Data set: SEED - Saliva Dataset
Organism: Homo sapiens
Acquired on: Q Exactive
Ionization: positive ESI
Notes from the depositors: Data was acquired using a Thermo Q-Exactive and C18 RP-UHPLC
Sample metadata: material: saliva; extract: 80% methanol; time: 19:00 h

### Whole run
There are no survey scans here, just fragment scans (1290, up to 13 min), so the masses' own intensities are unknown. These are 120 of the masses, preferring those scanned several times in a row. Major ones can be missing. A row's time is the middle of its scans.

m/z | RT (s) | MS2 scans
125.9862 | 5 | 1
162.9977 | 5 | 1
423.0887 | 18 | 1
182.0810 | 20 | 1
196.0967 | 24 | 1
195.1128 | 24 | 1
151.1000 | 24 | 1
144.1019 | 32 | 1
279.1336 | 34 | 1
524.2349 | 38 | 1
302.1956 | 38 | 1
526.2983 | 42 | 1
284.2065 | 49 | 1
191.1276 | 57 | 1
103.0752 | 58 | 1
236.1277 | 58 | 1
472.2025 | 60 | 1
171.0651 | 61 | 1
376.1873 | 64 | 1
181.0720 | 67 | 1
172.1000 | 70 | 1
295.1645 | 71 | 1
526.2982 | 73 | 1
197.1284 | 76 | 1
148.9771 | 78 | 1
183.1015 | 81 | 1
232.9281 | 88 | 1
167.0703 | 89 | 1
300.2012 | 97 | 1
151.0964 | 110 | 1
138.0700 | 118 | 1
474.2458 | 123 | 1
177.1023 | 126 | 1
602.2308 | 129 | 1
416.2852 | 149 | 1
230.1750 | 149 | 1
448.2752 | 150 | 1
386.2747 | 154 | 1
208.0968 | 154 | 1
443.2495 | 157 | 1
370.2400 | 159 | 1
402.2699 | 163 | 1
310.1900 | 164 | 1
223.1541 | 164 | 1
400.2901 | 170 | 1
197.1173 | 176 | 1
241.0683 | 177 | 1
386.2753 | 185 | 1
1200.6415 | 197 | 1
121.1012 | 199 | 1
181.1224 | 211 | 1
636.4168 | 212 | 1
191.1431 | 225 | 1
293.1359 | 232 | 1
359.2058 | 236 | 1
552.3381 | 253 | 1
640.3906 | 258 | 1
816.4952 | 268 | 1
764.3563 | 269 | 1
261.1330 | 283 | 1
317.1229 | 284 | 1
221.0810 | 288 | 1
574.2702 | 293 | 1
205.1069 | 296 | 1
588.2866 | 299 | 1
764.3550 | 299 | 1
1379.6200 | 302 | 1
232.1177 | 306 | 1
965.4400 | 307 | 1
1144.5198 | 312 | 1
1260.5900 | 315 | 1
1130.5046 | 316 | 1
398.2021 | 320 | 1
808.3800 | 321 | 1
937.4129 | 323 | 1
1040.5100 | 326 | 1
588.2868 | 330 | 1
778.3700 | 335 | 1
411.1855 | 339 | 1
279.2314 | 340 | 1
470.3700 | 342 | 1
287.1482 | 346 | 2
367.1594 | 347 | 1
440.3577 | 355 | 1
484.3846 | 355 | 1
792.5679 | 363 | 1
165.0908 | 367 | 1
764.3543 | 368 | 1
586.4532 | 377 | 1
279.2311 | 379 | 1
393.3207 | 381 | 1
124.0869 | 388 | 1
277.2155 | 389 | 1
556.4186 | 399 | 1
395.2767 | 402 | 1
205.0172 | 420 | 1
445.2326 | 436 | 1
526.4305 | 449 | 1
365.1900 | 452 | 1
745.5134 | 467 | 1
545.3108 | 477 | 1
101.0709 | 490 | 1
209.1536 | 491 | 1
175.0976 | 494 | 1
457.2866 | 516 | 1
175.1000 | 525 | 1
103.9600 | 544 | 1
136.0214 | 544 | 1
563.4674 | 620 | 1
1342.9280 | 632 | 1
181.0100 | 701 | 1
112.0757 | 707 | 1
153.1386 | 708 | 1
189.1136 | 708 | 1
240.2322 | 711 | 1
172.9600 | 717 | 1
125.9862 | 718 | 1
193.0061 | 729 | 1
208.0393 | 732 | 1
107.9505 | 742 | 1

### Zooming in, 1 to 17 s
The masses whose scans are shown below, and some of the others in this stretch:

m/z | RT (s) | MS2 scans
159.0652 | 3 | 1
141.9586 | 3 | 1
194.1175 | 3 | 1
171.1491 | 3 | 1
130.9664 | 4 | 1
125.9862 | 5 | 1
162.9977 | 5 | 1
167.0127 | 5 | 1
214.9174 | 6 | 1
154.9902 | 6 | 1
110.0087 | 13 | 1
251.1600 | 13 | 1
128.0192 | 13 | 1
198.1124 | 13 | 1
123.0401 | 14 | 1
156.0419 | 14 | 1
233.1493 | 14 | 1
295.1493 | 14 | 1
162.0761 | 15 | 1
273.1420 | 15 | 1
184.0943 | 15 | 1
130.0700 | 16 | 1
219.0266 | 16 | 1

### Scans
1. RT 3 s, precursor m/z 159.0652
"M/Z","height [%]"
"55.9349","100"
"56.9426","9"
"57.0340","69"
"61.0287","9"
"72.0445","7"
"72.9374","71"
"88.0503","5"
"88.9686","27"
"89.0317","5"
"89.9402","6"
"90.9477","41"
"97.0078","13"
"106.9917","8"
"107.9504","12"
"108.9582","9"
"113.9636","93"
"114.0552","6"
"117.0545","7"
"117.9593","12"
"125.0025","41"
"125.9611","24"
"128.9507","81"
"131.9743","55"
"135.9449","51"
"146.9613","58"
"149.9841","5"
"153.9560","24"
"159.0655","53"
Tentative composition C7H11O4+. A better scan would help confirm this. Some main peaks are unassigned, so the spectrum may be mixed.

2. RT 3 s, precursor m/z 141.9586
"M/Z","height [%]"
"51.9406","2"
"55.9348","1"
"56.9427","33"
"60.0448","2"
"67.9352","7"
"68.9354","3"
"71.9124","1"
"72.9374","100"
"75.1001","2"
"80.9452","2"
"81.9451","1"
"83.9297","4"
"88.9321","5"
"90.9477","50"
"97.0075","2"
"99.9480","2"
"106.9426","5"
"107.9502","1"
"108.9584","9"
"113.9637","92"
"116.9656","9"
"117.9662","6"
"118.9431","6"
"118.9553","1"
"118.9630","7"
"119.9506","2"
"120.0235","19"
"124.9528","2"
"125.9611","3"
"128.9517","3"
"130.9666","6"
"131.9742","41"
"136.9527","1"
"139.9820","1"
Likely inorganic or metal-containing ion.

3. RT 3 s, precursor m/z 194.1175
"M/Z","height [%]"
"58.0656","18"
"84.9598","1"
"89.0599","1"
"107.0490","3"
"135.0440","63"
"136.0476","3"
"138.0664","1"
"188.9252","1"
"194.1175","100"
[M]+ of C11H16NO2; best candidate, uncertain: (4-carboxyphenyl)methyl-trimethylazanium, C[N+](C)(C)Cc1ccc(C(=O)O)cc1.
Chance of each structure for C11H16NO2 [M]+:
- (4-carboxyphenyl)methyl-trimethylazanium, C[N+](C)(C)Cc1ccc(C(=O)O)cc1, p=0.58
- (3-carboxyphenyl)methyl-trimethylazanium, C[N+](C)(C)Cc1cccc(C(=O)O)c1, p=0.06
- other, p=0.36
Peaks:
- 58.0656 = C3H8N+
- 107.0490 = C7H7O+
- 135.0440 = C8H7O2+
- 194.1175 = C11H16NO2+ precursor

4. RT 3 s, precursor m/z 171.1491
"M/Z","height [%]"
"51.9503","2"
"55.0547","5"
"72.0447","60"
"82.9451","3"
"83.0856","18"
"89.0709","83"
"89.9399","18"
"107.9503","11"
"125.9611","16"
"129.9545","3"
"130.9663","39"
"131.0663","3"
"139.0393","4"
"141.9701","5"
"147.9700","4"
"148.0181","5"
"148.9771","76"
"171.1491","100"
[M+H]+ of C9H18N2O; best candidate, uncertain: 3-Cyclohexyl-1,1-dimethylurea, CN(C)C(=O)NC1CCCCC1.
Chance of each structure for C9H18N2O [M+H]+:
- 3-Cyclohexyl-1,1-dimethylurea, CN(C)C(=O)NC1CCCCC1, p=0.60
- other, p=0.40
Peaks:
- 55.0547 = C4H7+
- 72.0447 = C3H6NO+
- 83.0856 = C6H11+
- 89.0709 = C3H9N2O+
- 171.1491 = C9H19N2O+ precursor

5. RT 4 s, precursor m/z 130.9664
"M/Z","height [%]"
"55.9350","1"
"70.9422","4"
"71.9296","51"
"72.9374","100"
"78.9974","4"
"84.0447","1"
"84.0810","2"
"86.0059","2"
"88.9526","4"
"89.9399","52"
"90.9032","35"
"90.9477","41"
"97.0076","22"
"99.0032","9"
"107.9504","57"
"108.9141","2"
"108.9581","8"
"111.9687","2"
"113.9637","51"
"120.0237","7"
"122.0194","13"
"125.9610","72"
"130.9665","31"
Probably not a sample metabolite as such: iron adduct ion, FeC2H5NO2+.

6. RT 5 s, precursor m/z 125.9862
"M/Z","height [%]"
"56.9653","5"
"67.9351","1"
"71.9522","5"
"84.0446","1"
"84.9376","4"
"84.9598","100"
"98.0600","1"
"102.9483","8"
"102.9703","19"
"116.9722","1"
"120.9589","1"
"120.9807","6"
Likely inorganic or metal-containing ion.

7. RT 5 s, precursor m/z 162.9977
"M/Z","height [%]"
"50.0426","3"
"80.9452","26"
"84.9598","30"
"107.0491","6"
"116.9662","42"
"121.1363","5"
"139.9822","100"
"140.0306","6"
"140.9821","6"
Likely inorganic or metal-containing ion.

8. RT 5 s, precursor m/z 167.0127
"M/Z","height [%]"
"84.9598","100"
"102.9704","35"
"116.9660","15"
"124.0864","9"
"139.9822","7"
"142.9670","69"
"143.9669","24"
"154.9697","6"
Likely inorganic or metal-containing ion. A better scan would help confirm this.

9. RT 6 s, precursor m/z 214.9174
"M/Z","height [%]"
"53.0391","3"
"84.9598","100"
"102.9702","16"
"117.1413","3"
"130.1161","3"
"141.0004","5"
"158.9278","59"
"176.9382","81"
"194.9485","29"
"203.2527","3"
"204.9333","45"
Likely inorganic or metal-containing ion.

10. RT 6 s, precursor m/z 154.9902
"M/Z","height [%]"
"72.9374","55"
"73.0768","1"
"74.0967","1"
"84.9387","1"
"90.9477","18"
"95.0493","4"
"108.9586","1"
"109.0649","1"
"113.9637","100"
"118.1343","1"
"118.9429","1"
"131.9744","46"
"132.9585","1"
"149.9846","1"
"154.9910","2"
Likely inorganic or metal-containing ion.

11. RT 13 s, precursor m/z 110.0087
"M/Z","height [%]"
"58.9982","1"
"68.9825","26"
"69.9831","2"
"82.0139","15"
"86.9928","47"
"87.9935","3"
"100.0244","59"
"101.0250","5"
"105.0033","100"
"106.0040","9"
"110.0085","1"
Probably not a sample metabolite as such: magnesium adduct ion, MgC3H4NO2+.

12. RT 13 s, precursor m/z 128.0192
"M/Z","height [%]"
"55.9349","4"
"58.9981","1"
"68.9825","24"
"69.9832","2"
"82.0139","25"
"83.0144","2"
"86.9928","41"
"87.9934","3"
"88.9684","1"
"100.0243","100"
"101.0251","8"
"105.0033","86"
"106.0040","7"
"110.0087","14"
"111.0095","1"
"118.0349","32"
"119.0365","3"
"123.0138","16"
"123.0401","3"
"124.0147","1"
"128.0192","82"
Probably not a sample metabolite as such: magnesium adduct ion, MgC3H6NO3+.

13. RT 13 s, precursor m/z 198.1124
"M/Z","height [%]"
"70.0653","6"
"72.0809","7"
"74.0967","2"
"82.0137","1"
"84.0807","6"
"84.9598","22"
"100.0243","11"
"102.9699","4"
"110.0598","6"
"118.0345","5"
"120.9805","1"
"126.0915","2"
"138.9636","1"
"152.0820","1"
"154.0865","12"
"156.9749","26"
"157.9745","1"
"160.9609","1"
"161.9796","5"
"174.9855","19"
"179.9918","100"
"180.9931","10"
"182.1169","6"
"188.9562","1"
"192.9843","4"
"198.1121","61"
Tentative composition C10H16NO3+. A better scan would help confirm this. Some main peaks are unassigned, so the spectrum may be mixed.

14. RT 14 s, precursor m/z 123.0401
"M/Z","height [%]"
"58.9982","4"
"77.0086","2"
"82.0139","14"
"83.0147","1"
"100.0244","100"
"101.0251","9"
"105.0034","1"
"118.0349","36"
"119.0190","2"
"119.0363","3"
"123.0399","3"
Probably not a sample metabolite as such: magnesium adduct ion, MgC4H7N2O+.

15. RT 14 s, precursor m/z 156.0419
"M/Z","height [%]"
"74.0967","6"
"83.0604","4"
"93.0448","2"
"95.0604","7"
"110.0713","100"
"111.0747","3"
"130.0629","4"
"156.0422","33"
Likely inorganic or metal-containing ion. A better scan would help confirm this.

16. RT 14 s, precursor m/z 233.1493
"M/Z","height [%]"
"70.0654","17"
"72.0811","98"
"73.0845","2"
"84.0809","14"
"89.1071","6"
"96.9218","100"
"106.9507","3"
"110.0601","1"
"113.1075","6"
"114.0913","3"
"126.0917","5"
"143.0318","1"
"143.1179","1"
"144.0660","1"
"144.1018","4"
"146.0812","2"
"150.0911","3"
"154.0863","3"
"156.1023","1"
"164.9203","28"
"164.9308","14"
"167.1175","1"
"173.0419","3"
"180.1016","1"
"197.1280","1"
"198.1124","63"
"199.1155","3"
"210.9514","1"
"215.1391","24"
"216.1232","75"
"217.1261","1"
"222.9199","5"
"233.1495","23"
Tentative composition C10H21N2O4+.
Peaks:
- 70.0654 = C4H8N+
- 72.0811 = C4H10N+
- 84.0809 = C5H10N+
- 89.1071 = C4H13N2+
- 113.1075 = C6H13N2+
- 126.0917 = C7H12NO+
- 144.1018 = C7H14NO2+
- 198.1124 = C10H16NO3+
- 215.1391 = C10H19N2O3+
- 216.1232 = C10H18NO4+
- 233.1495 = C10H21N2O4+ precursor

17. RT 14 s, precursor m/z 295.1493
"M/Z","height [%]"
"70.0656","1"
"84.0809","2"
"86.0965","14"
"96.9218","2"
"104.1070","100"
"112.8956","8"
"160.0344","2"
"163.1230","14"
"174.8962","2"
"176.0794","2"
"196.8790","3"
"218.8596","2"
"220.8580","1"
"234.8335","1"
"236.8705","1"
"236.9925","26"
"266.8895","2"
Formula candidates: C11H23N2O7+, score 0.22. By mass alone: 163.1230 C10H15N2+, 104.1070 C5H14NO+, 86.0965 C5H12N+. Possible markers: 104.1070 (choline).

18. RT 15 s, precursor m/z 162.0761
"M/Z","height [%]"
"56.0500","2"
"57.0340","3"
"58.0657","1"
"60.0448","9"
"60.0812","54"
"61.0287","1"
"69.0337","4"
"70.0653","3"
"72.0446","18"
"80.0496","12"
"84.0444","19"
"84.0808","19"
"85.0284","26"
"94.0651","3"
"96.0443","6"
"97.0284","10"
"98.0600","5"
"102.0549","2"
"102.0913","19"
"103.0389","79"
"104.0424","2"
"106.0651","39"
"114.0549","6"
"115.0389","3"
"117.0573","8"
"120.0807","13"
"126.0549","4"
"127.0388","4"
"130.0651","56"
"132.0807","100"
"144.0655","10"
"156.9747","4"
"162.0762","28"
Composition C6H12NO4+; not identified further.
Chance of each structure for C6H13NO5 [M+H-H2O]+:
- 2-amino-6-(hydroxymethyl)oxane-3,4,5-triol, NC1OC(CO)C(O)C(O)C1O, p=0.10
- Glucosamine, NC1C(O)OC(CO)C(O)C1O, p=0.05
- other, p=0.85
Peaks:
- 60.0448 = C2H6NO+
- 60.0812 = C3H10N+
- 69.0337 = C4H5O+
- 72.0446 = C3H6NO+
- 80.0496 = C5H6N+
- 84.0444 = C4H6NO+
- 84.0808 = C5H10N+
- 85.0284 = C4H5O2+
- 96.0443 = C5H6NO+
- 97.0284 = C5H5O2+
- 98.0600 = C5H8NO+
- 103.0389 = C4H7O3+
- 114.0549 = C5H8NO2+
- 126.0549 = C6H8NO2+
- 144.0655 = C6H10NO3+
- 162.0762 = C6H12NO4+ precursor

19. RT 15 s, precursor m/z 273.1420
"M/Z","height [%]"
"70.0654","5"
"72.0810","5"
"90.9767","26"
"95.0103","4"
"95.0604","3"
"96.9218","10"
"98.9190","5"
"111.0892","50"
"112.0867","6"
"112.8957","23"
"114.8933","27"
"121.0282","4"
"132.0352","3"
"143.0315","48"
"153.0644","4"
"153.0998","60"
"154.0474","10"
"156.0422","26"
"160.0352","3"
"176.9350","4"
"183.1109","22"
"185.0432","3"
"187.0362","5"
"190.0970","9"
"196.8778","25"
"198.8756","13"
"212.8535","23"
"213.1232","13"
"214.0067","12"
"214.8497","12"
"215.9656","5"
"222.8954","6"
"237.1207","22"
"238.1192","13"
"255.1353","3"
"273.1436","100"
Tentative composition C10H22N2NaO5+. This ion alone may not settle the call.
Peaks:
- 70.0654 = C4H8N+
- 72.0810 = C4H10N+
- 95.0103 = C3H4NaO2+
- 95.0604 = C5H7N2+
- 111.0892 = C4H12N2Na+
- 121.0282 = C7H5O2+
- 143.0315 = C4H8NaO4+
- 153.0644 = C5H10N2NaO2+
- 153.0998 = C6H14N2NaO+
- 154.0474 = C5H9NNaO3+
- 183.1109 = C7H16N2NaO2+
- 185.0432 = C6H10NaO5+
- 213.1232 = C10H17N2O3+
- 273.1436 = C10H22N2NaO5+ precursor

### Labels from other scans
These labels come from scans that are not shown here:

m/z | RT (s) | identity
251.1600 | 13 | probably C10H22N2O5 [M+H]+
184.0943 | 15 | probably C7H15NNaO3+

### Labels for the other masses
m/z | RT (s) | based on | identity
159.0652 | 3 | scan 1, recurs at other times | tentatively C7H11O4+ (the spectrum may be mixed) (perhaps background, or a peak's tail)
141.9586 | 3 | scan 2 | probably an inorganic or metal-containing ion
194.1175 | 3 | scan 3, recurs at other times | tentatively (4-carboxyphenyl)methyl-trimethylazanium, C11H16NO2 [M]+, usually a lab contaminant (perhaps background, or a peak's tail)
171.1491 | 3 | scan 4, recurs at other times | tentatively 3-Cyclohexyl-1,1-dimethylurea, C9H18N2O [M+H]+ (perhaps background, or a peak's tail)
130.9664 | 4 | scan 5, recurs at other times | probably an iron adduct ion (perhaps background, or a peak's tail)
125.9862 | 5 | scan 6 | probably an inorganic or metal-containing ion
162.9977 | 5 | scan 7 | probably an inorganic or metal-containing ion
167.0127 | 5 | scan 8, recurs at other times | probably an inorganic or metal-containing ion (perhaps background, or a peak's tail)
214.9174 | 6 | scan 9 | probably an inorganic or metal-containing ion
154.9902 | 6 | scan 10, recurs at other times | probably an inorganic or metal-containing ion (perhaps background, or a peak's tail)
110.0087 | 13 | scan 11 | probably a magnesium adduct ion
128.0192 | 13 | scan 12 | probably a magnesium adduct ion
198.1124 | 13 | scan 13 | tentatively C10H16NO3+ (the spectrum may be mixed)
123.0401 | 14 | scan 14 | probably a magnesium adduct ion
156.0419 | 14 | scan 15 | probably an inorganic or metal-containing ion
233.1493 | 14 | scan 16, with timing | probably [M+H-H2O]+ of the molecule that gives 251.1600 (C10H22N2O5)
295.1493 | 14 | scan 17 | unlabelled
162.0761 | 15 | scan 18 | C6H12NO4+
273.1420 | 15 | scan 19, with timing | probably [M+Na]+ of the molecule that gives 251.1600 (C10H22N2O5)
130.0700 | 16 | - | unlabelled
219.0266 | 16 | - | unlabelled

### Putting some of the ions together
- At 13 s, 3 masses probably come from one molecule, C10H22N2O5: 251.1600 [M+H]+, 273.1420 [M+Na]+ and 233.1493 [M+H-H2O]+.